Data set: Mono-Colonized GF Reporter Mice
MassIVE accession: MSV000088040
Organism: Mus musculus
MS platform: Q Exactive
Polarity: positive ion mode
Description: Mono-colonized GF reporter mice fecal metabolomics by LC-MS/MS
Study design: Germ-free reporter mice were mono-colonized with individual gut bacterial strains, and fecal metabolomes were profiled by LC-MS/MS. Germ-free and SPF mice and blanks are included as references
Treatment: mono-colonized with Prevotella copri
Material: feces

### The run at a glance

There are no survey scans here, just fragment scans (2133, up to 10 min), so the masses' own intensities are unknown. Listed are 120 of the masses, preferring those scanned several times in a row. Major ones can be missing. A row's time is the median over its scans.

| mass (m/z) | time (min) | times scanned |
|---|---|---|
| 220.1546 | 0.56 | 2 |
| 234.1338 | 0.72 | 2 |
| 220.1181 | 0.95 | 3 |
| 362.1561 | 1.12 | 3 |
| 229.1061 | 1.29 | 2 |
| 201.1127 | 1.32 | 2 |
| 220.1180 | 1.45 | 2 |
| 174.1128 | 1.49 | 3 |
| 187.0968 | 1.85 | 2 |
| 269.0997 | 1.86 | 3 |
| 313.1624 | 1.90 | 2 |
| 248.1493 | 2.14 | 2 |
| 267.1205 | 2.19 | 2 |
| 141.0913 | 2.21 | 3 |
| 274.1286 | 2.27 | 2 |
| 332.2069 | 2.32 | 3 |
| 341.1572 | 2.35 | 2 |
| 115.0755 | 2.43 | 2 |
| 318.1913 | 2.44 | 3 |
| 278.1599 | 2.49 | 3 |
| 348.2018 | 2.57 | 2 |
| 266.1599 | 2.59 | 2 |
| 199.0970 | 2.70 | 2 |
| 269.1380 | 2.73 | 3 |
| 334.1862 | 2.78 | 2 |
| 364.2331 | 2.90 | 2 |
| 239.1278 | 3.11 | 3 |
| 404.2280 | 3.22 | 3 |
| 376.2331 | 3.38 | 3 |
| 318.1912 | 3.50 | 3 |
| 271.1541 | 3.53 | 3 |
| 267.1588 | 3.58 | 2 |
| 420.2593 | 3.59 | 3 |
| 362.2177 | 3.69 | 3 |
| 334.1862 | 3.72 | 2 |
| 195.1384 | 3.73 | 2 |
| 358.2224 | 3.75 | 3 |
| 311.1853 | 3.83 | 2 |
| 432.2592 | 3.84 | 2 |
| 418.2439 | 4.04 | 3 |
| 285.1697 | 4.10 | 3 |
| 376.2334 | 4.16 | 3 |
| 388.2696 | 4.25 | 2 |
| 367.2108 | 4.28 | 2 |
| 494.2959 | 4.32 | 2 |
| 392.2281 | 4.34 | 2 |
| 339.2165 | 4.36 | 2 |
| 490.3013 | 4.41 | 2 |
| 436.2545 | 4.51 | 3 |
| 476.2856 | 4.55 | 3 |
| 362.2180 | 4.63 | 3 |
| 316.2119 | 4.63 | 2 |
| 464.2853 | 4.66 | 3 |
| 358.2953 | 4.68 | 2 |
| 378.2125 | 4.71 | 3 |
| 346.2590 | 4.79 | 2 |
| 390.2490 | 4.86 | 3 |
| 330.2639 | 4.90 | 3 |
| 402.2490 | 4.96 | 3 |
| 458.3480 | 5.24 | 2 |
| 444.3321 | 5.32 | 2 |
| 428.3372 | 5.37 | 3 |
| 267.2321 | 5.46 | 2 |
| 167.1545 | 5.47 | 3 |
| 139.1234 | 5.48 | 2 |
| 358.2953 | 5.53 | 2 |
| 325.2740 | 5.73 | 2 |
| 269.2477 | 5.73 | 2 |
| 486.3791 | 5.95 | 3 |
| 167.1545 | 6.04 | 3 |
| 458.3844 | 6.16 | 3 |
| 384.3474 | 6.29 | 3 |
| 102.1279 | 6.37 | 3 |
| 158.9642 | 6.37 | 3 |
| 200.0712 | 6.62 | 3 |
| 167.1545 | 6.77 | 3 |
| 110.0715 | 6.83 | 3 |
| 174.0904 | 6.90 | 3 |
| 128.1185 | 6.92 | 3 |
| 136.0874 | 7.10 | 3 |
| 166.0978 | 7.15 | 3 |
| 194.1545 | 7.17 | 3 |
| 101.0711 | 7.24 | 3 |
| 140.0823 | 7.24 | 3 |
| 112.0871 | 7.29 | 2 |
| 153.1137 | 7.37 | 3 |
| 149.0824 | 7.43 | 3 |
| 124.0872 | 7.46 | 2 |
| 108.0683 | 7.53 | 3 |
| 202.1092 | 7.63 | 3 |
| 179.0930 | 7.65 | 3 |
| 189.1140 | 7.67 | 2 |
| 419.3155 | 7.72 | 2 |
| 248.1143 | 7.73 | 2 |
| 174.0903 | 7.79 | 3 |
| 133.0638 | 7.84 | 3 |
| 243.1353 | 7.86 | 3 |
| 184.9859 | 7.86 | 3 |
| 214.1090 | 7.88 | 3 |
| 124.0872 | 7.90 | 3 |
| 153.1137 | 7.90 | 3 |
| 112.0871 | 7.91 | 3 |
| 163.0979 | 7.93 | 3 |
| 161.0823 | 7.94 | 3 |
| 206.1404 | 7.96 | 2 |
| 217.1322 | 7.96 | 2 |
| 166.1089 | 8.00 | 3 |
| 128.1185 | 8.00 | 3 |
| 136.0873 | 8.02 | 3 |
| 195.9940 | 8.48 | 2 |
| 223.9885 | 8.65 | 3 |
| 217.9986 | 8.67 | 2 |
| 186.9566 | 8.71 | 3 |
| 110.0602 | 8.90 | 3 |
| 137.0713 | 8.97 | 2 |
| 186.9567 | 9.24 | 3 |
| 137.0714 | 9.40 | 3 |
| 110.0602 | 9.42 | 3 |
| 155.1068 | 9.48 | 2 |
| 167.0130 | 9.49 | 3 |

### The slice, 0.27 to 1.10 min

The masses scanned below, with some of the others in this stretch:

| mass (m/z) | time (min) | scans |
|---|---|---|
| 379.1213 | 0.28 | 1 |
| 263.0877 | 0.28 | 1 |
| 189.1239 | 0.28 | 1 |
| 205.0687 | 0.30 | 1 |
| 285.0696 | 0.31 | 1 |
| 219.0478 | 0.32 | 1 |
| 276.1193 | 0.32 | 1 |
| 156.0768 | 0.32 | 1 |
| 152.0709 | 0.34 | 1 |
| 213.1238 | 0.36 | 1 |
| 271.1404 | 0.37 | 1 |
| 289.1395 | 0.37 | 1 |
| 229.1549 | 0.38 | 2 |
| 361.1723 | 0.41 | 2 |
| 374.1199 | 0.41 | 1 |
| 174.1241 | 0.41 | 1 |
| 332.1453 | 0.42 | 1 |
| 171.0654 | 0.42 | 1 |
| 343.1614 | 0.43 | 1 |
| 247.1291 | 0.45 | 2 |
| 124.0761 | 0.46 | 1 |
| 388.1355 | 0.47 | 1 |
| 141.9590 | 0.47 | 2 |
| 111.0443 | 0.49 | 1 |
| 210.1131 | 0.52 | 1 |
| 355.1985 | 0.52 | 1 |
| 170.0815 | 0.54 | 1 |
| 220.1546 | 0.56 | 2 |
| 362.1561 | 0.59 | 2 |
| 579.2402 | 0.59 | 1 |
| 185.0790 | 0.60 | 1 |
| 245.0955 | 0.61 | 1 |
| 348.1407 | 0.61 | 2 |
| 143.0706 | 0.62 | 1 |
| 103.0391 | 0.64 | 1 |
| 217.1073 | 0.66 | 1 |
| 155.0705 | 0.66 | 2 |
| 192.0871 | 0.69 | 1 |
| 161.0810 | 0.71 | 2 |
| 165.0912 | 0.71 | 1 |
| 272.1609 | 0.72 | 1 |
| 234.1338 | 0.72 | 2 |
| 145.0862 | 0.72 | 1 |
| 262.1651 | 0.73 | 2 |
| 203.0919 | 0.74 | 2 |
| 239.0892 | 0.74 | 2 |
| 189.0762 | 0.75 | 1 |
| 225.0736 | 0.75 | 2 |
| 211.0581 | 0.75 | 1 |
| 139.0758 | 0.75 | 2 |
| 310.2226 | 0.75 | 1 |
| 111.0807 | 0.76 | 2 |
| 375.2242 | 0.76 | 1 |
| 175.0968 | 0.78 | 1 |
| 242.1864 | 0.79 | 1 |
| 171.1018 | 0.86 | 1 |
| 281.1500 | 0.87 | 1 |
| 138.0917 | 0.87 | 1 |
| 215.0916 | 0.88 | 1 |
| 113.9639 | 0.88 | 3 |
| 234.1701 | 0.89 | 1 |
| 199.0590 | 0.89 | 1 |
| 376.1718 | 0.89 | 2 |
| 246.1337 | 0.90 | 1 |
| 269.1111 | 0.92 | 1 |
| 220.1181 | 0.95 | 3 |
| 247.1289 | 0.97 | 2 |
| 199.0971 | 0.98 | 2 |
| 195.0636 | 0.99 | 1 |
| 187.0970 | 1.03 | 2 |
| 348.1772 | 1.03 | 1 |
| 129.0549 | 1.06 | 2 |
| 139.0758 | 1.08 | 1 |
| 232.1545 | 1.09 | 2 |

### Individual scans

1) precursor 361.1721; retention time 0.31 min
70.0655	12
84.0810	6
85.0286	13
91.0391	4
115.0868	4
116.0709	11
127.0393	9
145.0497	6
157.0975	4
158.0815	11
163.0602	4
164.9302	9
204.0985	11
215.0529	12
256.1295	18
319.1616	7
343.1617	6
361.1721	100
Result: C14H25N4O7+; most likely C14H24N4O7 as [M+H]+. No structure assigned. (p = 0.70).
Peaks:
70.0655 C4H8N+
84.0810 C5H10N+
85.0286 C4H5O2+
91.0391 C3H7O3+
115.0868 C5H11N2O+
116.0709 C5H10NO2+
127.0393 C6H7O3+
145.0497 C6H9O4+
157.0975 C7H13N2O2+
158.0815 C7H12NO3+
163.0602 C6H11O5+ (C8H14N4O2 lost)
204.0985 C7H14N3O4+ (C7H11NO3 lost)
256.1295 C11H18N3O4+ (C3H7NO3 lost)
319.1616 C12H23N4O6+ (C2H2O lost)
343.1617 C14H23N4O6+ (H2O lost)
361.1721 C14H25N4O7+ precursor
Possible structures for C14H24N4O7 [M+H]+ (probability):
CC(=O)NC(CCCN=C1NC(=O)C(CC(O)C(O)CO)N1)C(=O)O (in silico), p=16%
not listed, p=84%

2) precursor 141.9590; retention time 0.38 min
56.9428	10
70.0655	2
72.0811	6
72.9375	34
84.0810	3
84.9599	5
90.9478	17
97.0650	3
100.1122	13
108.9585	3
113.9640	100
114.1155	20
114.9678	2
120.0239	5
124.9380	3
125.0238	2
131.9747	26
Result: Reads as inorganic or metal-containing ion. (p = 0.80)

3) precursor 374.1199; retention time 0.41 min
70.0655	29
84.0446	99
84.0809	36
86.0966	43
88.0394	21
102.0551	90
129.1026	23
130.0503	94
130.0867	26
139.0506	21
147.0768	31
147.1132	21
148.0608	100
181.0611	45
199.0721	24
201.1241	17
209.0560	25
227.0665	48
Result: C14H20N3O9+; most likely C14H19N3O9 as [M+H]+. No structure assigned. (p = 0.86).
Peaks:
70.0655 C4H8N+
84.0446 C4H6NO+
84.0809 C5H10N+
86.0966 C5H12N+
88.0394 C3H6NO2+
102.0551 C4H8NO2+
129.1026 C6H13N2O+
130.0503 C5H8NO3+
130.0867 C6H12NO2+
139.0506 C6H7N2O2+
147.0768 C5H11N2O3+
147.1132 C6H15N2O2+
148.0608 C5H10NO4+
181.0611 C8H9N2O3+ (C6H11NO6 lost)
199.0721 C8H11N2O4+ (C6H9NO5 lost)
201.1241 C9H17N2O3+ (C5H3NO6 lost)
209.0560 C9H9N2O4+ (C5H11NO5 lost)
227.0665 C9H11N2O5+ (C5H9NO4 lost)
Possible structures (probability):
O=C(O)CCC(NC(=O)C(CC(=O)O)NC(=O)C1CCC(=O)N1)C(=O)O as [M+H]+ (in silico), p=13%
Glu-Asp-Glu, NC(CCC(=O)O)C(=O)NC(CC(=O)O)C(=O)NC(CCC(=O)O)C(=O)O as [M+H-H2O]+, p=7%
not listed, p=80%

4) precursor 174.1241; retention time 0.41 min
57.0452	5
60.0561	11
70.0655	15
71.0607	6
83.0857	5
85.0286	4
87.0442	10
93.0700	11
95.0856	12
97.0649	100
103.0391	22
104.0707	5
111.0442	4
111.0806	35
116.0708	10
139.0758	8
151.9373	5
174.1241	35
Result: C7H16N3O2+; most likely C7H15N3O2 as [M+H]+. No structure assigned. (p = 0.85).
Peaks:
57.0452 C2H5N2+ (C5H11NO2 lost)
70.0655 C4H8N+ (C3H8N2O2 lost)
71.0607 C3H7N2+ (C4H9NO2 lost)
83.0857 C6H11+ (CH5N3O2 lost)
85.0286 C4H5O2+ (C3H11N3 lost)
87.0442 C4H7O2+ (C3H9N3 lost)
97.0649 C6H9O+ (CH7N3O lost)
104.0707 C4H10NO2+ (C3H6N2 lost)
116.0708 C5H10NO2+ (C2H6N2 lost)
174.1241 C7H16N3O2+ precursor

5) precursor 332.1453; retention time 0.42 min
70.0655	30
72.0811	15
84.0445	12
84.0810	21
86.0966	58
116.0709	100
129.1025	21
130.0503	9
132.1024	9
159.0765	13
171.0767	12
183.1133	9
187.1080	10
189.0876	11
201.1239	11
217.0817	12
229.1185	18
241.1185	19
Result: C13H22N3O7+; most likely C13H21N3O7 as [M+H]+. No structure assigned. (p = 1.00).
Peaks:
70.0655 C4H8N+
72.0811 C4H10N+
84.0445 C4H6NO+
84.0810 C5H10N+
86.0966 C5H12N+
116.0709 C5H10NO2+
129.1025 C6H13N2O+
130.0503 C5H8NO3+
132.1024 C6H14NO2+
159.0765 C6H11N2O3+ (C7H11NO4 lost)
171.0767 C7H11N2O3+ (C6H11NO4 lost)
183.1133 C9H15N2O2+ (C4H7NO5 lost)
187.1080 C8H15N2O3+ (C5H7NO4 lost)
189.0876 C7H13N2O4+ (C6H9NO3 lost)
201.1239 C9H17N2O3+ (C4H5NO4 lost)
217.0817 C8H13N2O5+ (C5H9NO2 lost)
229.1185 C10H17N2O4+ (C3H5NO3 lost)
241.1185 C11H17N2O4+ (C2H5NO3 lost)

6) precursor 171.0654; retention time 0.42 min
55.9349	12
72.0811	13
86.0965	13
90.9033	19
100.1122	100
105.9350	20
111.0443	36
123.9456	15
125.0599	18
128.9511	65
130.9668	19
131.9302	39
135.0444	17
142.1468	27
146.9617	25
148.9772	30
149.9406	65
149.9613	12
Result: Precursor loses 2 H2O to 135.0444, CH2O2 to 125.0599, C2H4O2 to 111.0443. Small ions: 125.0599 C7H9O2+, 111.0443 C6H7O2+. Formula: undetermined. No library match.

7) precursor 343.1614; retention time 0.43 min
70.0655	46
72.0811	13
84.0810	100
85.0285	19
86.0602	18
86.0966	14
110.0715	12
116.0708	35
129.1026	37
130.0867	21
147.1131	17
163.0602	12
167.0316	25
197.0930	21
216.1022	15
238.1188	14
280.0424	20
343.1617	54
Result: Tentative composition C14H23N4O6+. (p = 0.68).
Peaks:
70.0655 C4H8N+
72.0811 C4H10N+
84.0810 C5H10N+
85.0285 C4H5O2+
86.0602 C4H8NO+
86.0966 C5H12N+
110.0715 C5H8N3+
116.0708 C5H10NO2+
129.1026 C6H13N2O+
130.0867 C6H12NO2+
147.1131 C6H15N2O2+ (C8H8N2O4 lost)
163.0602 C6H11O5+ (C8H12N4O lost)
197.0930 C9H13N2O3+ (C5H10N2O3 lost)
216.1022 C13H14NO2+
238.1188 C11H16N3O3+ (C3H7NO3 lost)
343.1617 C14H23N4O6+ precursor

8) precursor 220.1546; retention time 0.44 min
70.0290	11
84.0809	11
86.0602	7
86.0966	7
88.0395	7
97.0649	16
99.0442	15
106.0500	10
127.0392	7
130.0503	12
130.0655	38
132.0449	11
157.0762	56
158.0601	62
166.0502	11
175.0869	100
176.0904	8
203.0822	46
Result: Composition C10H22NO4+; not identified further. This scan alone may not settle the call. Some main peaks are unassigned, so the spectrum may be mixed.

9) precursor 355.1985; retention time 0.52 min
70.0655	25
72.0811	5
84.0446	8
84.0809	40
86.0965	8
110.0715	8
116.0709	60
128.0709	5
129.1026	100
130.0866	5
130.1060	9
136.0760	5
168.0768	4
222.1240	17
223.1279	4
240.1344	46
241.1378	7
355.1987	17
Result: C16H27N4O5+; most likely C16H26N4O5 as [M+H]+. No structure assigned. (p = 0.94).
Peaks:
70.0655 C4H8N+
72.0811 C4H10N+
84.0446 C4H6NO+
84.0809 C5H10N+
86.0965 C5H12N+
110.0715 C5H8N3+
116.0709 C5H10NO2+
128.0709 C6H10NO2+
129.1026 C6H13N2O+
130.0866 C6H12NO2+
136.0760 C8H10NO+
168.0768 C7H10N3O2+ (C9H17NO3 lost)
222.1240 C11H16N3O2+ (C5H11NO3 lost)
240.1344 C11H18N3O3+ (C5H9NO2 lost)
355.1987 C16H27N4O5+ precursor
Possible structures for C16H26N4O5 [M+H]+ (probability):
NCCCCC(NC(=O)C1CCC(=O)N1)C(=O)N1CCCC1C(=O)O (in silico), p=21%
not listed, p=79%

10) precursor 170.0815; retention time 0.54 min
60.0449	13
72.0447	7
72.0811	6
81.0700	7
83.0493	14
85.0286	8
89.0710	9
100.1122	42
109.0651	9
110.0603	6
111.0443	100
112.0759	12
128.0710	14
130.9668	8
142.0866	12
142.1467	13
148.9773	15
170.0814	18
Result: Composition C8H12NO3+; not identified further. (p = 0.99).
Peaks:
60.0449 C2H6NO+ (C6H6O2 lost)
72.0447 C3H6NO+ (C5H6O2 lost)
72.0811 C4H10N+ (C4H2O3 lost)
81.0700 C6H9+ (C2H3NO3 lost)
83.0493 C5H7O+ (C3H5NO2 lost)
85.0286 C4H5O2+ (C4H7NO lost)
109.0651 C7H9O+ (CH3NO2 lost)
110.0603 C6H8NO+ (C2H4O2 lost)
111.0443 C6H7O2+ (C2H5NO lost)
112.0759 C6H10NO+ (C2H2O2 lost)
128.0710 C6H10NO2+ (C2H2O lost)
142.0866 C7H12NO2+ (CO lost)
170.0814 C8H12NO3+ precursor

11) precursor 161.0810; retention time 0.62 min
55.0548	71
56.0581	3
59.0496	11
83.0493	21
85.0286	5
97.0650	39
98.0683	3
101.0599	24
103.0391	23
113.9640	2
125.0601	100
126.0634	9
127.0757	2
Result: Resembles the [M+H]+ spectrum of adipic acid (O=C(O)CCCCC(=O)O, m/z 147.0652); the precursor differs by +CH2. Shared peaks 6, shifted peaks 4. Likely C7H12O4, observed as [M+H]+. The scaffold is a hypothesis.
Peaks:
55.0548 C4H7+ (C3H6O4 lost)
59.0496 C3H7O+ (C4H6O3 lost)
83.0493 C5H7O+ (C2H6O3 lost)
85.0286 C4H5O2+ (C3H8O2 lost)
97.0650 C6H9O+ (CH2O2 + H2O lost)
101.0599 C5H9O2+ (C2H4O2 lost)
125.0601 C7H9O2+ (2 H2O lost)

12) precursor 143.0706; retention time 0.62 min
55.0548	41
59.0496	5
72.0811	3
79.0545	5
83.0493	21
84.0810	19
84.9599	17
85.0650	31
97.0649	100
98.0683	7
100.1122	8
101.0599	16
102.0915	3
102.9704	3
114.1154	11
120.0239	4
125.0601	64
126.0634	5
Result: Precursor ion composition C7H11O3+; no structure assigned.
Peaks:
55.0548 C4H7+ (C3H4O3 lost)
59.0496 C3H7O+ (C4H4O2 lost)
79.0545 C6H7+ (CH2O2 + H2O lost)
83.0493 C5H7O+ (C2H4O2 lost)
85.0650 C5H9O+ (C2H2O2 lost)
97.0649 C6H9O+ (CH2O2 lost)
101.0599 C5H9O2+ (C2H2O lost)
125.0601 C7H9O2+ (H2O lost)

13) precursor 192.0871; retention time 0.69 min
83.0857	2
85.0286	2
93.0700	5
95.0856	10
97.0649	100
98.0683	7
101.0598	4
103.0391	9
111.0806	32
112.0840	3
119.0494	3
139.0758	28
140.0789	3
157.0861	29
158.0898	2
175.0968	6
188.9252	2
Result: Small ions: 103.0391 C4H7O3+. Candidate ion formulas, none certain: C7H14NO5+ 0.26. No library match.

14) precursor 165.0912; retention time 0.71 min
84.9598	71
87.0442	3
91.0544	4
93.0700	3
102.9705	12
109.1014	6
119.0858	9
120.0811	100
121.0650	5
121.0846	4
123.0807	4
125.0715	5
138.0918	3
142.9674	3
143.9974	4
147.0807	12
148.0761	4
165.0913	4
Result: Precursor loses H2O to 147.0807. Small ions: 121.0650 C8H9O+, 120.0811 C8H10N+, 119.0858 C9H11+, 109.1014 C8H13+. Formula: undetermined. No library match.

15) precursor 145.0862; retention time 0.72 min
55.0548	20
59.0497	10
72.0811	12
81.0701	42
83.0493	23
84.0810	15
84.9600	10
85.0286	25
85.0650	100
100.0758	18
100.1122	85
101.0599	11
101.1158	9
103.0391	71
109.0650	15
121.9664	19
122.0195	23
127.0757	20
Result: Precursor loses H2O to 127.0757, C3H6 to 103.0391, C2H4O2 to 85.0650, CH2O2 + H2O to 81.0701. Small ions: 127.0757 C7H11O2+, 103.0391 C4H7O3+, 101.0599 C5H9O2+, 100.0758 C5H10NO+, 85.0650 C5H9O+, 85.0286 C4H5O2+, 84.0810 C5H10N+, 83.0493 C5H7O+, 81.0701 C6H9+, 72.0811 C4H10N+, 59.0497 C3H7O+, 55.0548 C4H7+. Formula: undetermined. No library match.

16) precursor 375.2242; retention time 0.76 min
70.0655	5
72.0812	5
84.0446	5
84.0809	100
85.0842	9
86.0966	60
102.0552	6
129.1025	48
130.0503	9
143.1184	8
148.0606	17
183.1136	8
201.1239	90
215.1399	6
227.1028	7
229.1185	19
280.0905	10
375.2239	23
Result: [M+H]+ of C16H30N4O6; a weak lead is Lys-Ile-Asp, CCC(C)C(NC(=O)C(N)CCCCN)C(=O)NC(CC(=O)O)C(=O)O or something close to it. (p = 0.52).
Peaks:
70.0655 C4H8N+
72.0812 C4H10N+
84.0446 C4H6NO+
84.0809 C5H10N+
86.0966 C5H12N+
102.0552 C4H8NO2+
129.1025 C6H13N2O+
130.0503 C5H8NO3+
143.1184 C7H15N2O+
148.0606 C5H10NO4+
183.1136 C9H15N2O2+ (C7H16N2O4 lost)
201.1239 C9H17N2O3+ (C7H14N2O3 lost)
215.1399 C10H19N2O3+ (C6H12N2O3 lost)
227.1028 C10H15N2O4+ (C6H16N2O2 lost)
229.1185 C10H17N2O4+ (C6H14N2O2 lost)
375.2239 C16H31N4O6+ precursor

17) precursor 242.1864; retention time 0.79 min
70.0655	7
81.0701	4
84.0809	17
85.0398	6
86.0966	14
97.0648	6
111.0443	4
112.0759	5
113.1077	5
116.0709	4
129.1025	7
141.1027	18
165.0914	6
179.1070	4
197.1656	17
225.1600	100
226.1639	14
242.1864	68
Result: C12H24N3O2+; most likely C12H23N3O2 as [M+H]+. No structure assigned. (p = 0.72).
Peaks:
70.0655 C4H8N+ (C8H16N2O2 lost)
81.0701 C6H9+ (C6H15N3O2 lost)
84.0809 C5H10N+ (C7H14N2O2 lost)
85.0398 C3H5N2O+ (C9H19NO lost)
86.0966 C5H12N+ (C7H12N2O2 lost)
97.0648 C6H9O+ (C6H15N3O lost)
112.0759 C6H10NO+ (C6H14N2O lost)
113.1077 C6H13N2+ (C6H11NO2 lost)
129.1025 C6H13N2O+ (C6H11NO lost)
141.1027 C7H13N2O+ (C5H11NO lost)
197.1656 C11H21N2O+ (CH3NO lost)
225.1600 C12H21N2O2+ (NH3 lost)
242.1864 C12H24N3O2+ precursor
Possible structures for C12H23N3O2 [M+H]+ (probability):
3-(4-aminobutyl)-6-(2-methylpropyl)piperazine-2,5-dione, CC(C)CC1NC(=O)C(CCCCN)NC1=O, p=40%
3-(4-aminobutyl)-6-[(2S)-butan-2-yl]piperazine-2,5-dione, CCC(C)C1NC(=O)C(CCCCN)NC1=O (in silico), p=10%
not listed, p=50%

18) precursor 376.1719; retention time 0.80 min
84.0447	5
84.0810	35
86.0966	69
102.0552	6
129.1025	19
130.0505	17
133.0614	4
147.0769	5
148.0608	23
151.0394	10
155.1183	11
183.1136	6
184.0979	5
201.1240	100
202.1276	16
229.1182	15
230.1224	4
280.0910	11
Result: C15H26N3O8+; most likely C15H25N3O8 as [M+H]+. No structure assigned. (p = 0.95).
Peaks:
84.0447 C4H6NO+
84.0810 C5H10N+
86.0966 C5H12N+
102.0552 C4H8NO2+
129.1025 C6H13N2O+
130.0505 C5H8NO3+
133.0614 C4H9N2O3+
147.0769 C5H11N2O3+
148.0608 C5H10NO4+
151.0394 C8H7O3+
155.1183 C8H15N2O+
183.1136 C9H15N2O2+ (C6H11NO6 lost)
184.0979 C9H14NO3+ (C6H12N2O5 lost)
201.1240 C9H17N2O3+ (C6H9NO5 lost)
229.1182 C10H17N2O4+ (C5H9NO4 lost)
Possible structures for C15H25N3O8 [M+H]+ (probability):
Asp-Ile-Glu, CCC(C)C(NC(=O)C(N)CC(=O)O)C(=O)NC(CCC(=O)O)C(=O)O, p=7%
Asp-Leu-Glu, CC(C)CC(NC(=O)C(N)CC(=O)O)C(=O)NC(CCC(=O)O)C(=O)O, p=5%
not listed, p=88%

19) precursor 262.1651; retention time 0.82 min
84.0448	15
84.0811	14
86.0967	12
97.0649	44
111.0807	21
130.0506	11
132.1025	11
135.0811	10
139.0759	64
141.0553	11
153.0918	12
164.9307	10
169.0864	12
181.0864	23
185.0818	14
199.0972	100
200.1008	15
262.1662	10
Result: C12H24NO5+; most likely C12H20O5 as [M+NH4]+. No structure assigned. (p = 0.94).
Peaks:
97.0649 C6H9O+ (C6H15NO4 lost)
111.0807 C7H11O+ (C5H13NO4 lost)
135.0811 C9H11O+
139.0759 C8H11O2+
141.0553 C7H9O3+
153.0918 C9H13O2+
169.0864 C9H13O3+
181.0864 C10H13O3+
185.0818 C9H13O4+
199.0972 C10H15O4+
262.1662 C12H24NO5+ precursor

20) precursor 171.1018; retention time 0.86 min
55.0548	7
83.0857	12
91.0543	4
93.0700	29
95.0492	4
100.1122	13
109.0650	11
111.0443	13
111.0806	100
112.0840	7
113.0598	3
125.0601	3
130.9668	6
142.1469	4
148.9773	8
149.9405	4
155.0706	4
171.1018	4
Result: Composition C9H15O3+; not identified further. (p = 0.99).
Peaks:
55.0548 C4H7+ (C5H8O3 lost)
83.0857 C6H11+ (C3H4O3 lost)
93.0700 C7H9+ (C2H6O3 lost)
109.0650 C7H9O+ (C2H6O2 lost)
111.0443 C6H7O2+ (C3H8O lost)
111.0806 C7H11O+ (C2H4O2 lost)
171.1018 C9H15O3+ precursor

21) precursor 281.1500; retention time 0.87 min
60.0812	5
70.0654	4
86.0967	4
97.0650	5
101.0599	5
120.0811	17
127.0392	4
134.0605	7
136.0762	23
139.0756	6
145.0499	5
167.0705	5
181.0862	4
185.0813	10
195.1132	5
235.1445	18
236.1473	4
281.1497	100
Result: C14H21N2O4+; most likely C14H20N2O4 as [M+H]+. No structure assigned. (p = 0.79).
Peaks:
60.0812 C3H10N+
70.0654 C4H8N+
86.0967 C5H12N+ (C9H9NO4 lost)
97.0650 C6H9O+ (C8H12N2O3 lost)
101.0599 C5H9O2+ (C9H12N2O2 lost)
120.0811 C8H10N+ (C6H11NO4 lost)
127.0392 C6H7O3+ (C8H14N2O lost)
134.0605 C8H8NO+ (C6H13NO3 lost)
136.0762 C8H10NO+ (C6H11NO3 lost)
139.0756 C8H11O2+ (C6H10N2O2 lost)
145.0499 C6H9O4+ (C8H12N2 lost)
167.0705 C9H11O3+ (C5H10N2O lost)
181.0862 C10H13O3+ (C4H8N2O lost)
185.0813 C9H13O4+ (C5H8N2 lost)
195.1132 C10H15N2O2+ (C4H6O2 lost)
235.1445 C13H19N2O2+ (CH2O2 lost)
281.1497 C14H21N2O4+ precursor

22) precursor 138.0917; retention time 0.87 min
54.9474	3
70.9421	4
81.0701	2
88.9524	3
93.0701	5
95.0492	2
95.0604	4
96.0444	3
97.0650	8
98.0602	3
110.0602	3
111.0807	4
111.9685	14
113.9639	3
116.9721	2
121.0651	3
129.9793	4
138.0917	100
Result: Composition C8H12NO+; not identified further. This scan alone may not settle the call. (p = 0.97).
Peaks:
81.0701 C6H9+ (C2H3NO lost)
93.0701 C7H9+ (CH3NO lost)
95.0492 C6H7O+ (C2H5N lost)
96.0444 C5H6NO+ (C3H6 lost)
97.0650 C6H9O+ (C2H3N lost)
98.0602 C5H8NO+ (C3H4 lost)
110.0602 C6H8NO+ (C2H4 lost)
111.0807 C7H11O+ (HCN lost)
121.0651 C8H9O+ (NH3 lost)
138.0917 C8H12NO+ precursor

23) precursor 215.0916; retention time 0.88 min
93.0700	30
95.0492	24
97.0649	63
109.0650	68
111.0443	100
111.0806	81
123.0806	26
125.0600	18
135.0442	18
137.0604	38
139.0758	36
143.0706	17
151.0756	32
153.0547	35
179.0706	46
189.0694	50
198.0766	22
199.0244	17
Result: Composition C10H15O5+; not identified further. (p = 1.00).
Peaks:
93.0700 C7H9+ (C3H6O5 lost)
95.0492 C6H7O+ (C4H8O4 lost)
97.0649 C6H9O+ (C4H6O4 lost)
109.0650 C7H9O+ (C3H6O4 lost)
111.0443 C6H7O2+ (C4H8O3 lost)
111.0806 C7H11O+ (C3H4O4 lost)
125.0600 C7H9O2+ (C3H6O3 lost)
135.0442 C8H7O2+
137.0604 C8H9O2+ (C2H6O3 lost)
139.0758 C8H11O2+ (C2H4O3 lost)
143.0706 C7H11O3+ (C3H4O2 lost)
151.0756 C9H11O2+ (CH2O2 + H2O lost)
153.0547 C8H9O3+ (C2H6O2 lost)
179.0706 C10H11O3+ (2 H2O lost)

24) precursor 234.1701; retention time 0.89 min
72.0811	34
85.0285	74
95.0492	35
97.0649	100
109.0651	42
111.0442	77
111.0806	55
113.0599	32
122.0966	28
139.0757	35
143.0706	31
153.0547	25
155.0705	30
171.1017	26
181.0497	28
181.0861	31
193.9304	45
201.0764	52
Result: Tentative composition C11H24NO4+. (p = 0.88).
Peaks:
85.0285 C4H5O2+
95.0492 C6H7O+
97.0649 C6H9O+
109.0651 C7H9O+
111.0442 C6H7O2+
111.0806 C7H11O+
113.0599 C6H9O2+
139.0757 C8H11O2+
171.1017 C9H15O3+

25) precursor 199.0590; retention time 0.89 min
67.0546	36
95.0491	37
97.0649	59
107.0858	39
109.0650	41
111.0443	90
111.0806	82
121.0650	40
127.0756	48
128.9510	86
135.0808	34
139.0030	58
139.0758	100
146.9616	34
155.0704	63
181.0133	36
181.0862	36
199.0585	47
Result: Small ions: 155.0704 C8H11O3+, 127.0756 C7H11O2+, 121.0650 C8H9O+, 111.0806 C7H11O+, 111.0443 C6H7O2+, 109.0650 C7H9O+, 97.0649 C6H9O+, 67.0546 C5H7+. Formula: undetermined. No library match.

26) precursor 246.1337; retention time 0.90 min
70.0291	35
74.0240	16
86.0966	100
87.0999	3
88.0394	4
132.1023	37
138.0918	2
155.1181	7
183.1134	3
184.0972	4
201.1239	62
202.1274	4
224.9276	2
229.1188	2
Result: C11H20NO5+; most likely C11H19NO5 as [M+H]+. No structure assigned. (p = 0.74).
Peaks:
70.0291 C3H4NO+ (C8H16O4 lost)
74.0240 C2H4NO2+ (C9H16O3 lost)
86.0966 C5H12N+ (C6H8O5 lost)
88.0394 C3H6NO2+ (C8H14O3 lost)
132.1023 C6H14NO2+ (C5H6O3 lost)
Possible structures for C11H19NO5 [M+H]+ (probability):
2-(4-carboxybutanoylamino)-4-methylpentanoic acid, CC(C)CC(NC(=O)CCCC(=O)O)C(=O)O, p=46%
not listed, p=54%

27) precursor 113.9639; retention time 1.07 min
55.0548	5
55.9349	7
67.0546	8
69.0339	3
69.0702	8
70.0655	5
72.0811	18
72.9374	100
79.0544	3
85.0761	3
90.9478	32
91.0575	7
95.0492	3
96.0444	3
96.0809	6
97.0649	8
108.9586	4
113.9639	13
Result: Probably not a sample metabolite as such: iron adduct ion, FeC2H4NO+. (p = 0.97)

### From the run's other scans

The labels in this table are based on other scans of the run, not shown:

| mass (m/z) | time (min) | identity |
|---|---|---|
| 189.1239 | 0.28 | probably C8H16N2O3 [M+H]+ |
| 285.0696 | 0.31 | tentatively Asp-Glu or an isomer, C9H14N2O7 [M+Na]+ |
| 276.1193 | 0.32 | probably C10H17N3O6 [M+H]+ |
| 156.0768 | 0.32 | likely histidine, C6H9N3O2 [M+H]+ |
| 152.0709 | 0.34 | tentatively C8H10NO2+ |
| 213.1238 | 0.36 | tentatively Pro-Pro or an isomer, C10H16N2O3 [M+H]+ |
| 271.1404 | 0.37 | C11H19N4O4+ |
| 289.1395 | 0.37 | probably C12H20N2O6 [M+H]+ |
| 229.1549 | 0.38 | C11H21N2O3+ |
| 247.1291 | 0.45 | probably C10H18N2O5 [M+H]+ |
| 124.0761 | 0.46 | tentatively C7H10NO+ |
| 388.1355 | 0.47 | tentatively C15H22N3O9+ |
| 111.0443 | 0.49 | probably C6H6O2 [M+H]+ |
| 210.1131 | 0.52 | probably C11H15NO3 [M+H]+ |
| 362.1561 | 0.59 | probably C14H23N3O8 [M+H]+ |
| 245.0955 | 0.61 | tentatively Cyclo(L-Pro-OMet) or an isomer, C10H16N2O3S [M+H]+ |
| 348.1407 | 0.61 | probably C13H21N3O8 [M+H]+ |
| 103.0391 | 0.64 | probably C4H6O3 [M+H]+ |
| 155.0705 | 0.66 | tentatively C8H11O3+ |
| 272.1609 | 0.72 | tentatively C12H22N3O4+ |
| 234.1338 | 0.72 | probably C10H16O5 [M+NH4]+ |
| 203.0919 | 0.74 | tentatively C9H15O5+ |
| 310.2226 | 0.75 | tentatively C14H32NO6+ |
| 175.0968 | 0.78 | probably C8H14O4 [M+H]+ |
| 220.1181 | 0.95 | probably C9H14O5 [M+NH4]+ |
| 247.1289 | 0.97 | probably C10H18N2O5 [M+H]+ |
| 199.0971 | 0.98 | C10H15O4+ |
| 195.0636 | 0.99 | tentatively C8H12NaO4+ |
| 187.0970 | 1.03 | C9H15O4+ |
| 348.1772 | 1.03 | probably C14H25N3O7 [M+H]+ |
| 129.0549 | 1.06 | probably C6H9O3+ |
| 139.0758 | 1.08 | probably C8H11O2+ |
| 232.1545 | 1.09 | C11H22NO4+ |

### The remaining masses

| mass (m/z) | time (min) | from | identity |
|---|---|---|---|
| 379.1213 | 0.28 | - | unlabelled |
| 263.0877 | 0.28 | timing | probably [M+H]+ of the molecule that gives 285.0696 (tentatively Asp-Glu or an isomer) |
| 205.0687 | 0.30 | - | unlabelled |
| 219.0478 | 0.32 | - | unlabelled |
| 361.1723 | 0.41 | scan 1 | probably C14H24N4O7 [M+H]+ |
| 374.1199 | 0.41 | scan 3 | probably C14H19N3O9 [M+H]+ |
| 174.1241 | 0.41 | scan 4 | probably C7H15N3O2 [M+H]+ |
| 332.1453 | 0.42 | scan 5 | probably C13H21N3O7 [M+H]+ |
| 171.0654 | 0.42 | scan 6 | unlabelled |
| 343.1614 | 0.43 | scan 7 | tentatively C14H23N4O6+ |
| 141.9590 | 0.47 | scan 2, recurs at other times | probably an inorganic or metal-containing ion (perhaps background, or a peak's tail) |
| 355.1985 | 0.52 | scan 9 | probably C16H26N4O5 [M+H]+ |
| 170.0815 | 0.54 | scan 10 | C8H12NO3+ |
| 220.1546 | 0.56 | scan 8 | probably C10H22NO4+ (the spectrum may be mixed) |
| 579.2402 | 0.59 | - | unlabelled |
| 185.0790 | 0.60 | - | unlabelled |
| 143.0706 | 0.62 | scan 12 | C7H11O3+ |
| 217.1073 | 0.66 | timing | probably [M+H]+ of the molecule that gives 234.1338 (C10H16O5) |
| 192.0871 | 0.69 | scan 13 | unlabelled |
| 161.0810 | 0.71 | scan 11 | probably C7H12O4 [M+H]+ |
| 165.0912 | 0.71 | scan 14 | unlabelled |
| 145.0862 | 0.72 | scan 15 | unlabelled |
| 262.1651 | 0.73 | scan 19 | probably C12H20O5 [M+NH4]+ |
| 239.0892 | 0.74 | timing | probably [M+Na]+ of the molecule that gives 234.1338 (C10H16O5) |
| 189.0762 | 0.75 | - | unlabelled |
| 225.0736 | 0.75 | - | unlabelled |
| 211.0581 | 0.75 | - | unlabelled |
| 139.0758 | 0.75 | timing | probably [M+H-2H2O]+ of the molecule that gives 175.0968 (C8H14O4) |
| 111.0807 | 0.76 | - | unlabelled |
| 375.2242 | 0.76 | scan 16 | tentatively Lys-Ile-Asp or an isomer, C16H30N4O6 [M+H]+ |
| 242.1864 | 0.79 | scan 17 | probably C12H23N3O2 [M+H]+ |
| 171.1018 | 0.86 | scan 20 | C9H15O3+ |
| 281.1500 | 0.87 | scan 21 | probably C14H20N2O4 [M+H]+ |
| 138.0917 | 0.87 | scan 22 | probably C8H12NO+ |
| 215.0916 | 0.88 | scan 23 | C10H15O5+ |
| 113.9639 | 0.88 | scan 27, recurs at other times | probably an iron adduct ion (perhaps background, or a peak's tail) |
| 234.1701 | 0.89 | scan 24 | tentatively C11H24NO4+ |
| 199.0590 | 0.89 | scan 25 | unlabelled |
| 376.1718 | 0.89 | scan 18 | probably C15H25N3O8 [M+H]+ |
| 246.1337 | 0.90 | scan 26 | probably C11H19NO5 [M+H]+ |
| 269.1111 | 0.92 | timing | probably [M+Na]+ of the molecule that gives 247.1289 (C10H18N2O5) |

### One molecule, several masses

- At 0.31 min, 2 masses probably come from one molecule, tentatively Asp-Glu or an isomer (C9H14N2O7): 285.0696 [M+Na]+ and 263.0877 [M+H]+.
- At 0.72 min, 3 masses probably come from one molecule, C10H16O5: 234.1338 [M+NH4]+, 217.1073 [M+H]+ and 239.0892 [M+Na]+.
- At 0.78 min, 2 masses probably come from one molecule, C8H14O4: 175.0968 [M+H]+ and 139.0758 [M+H-2H2O]+.
- At 0.97 min, 2 masses probably come from one molecule, C10H18N2O5: 247.1289 [M+H]+ and 269.1111 [M+Na]+.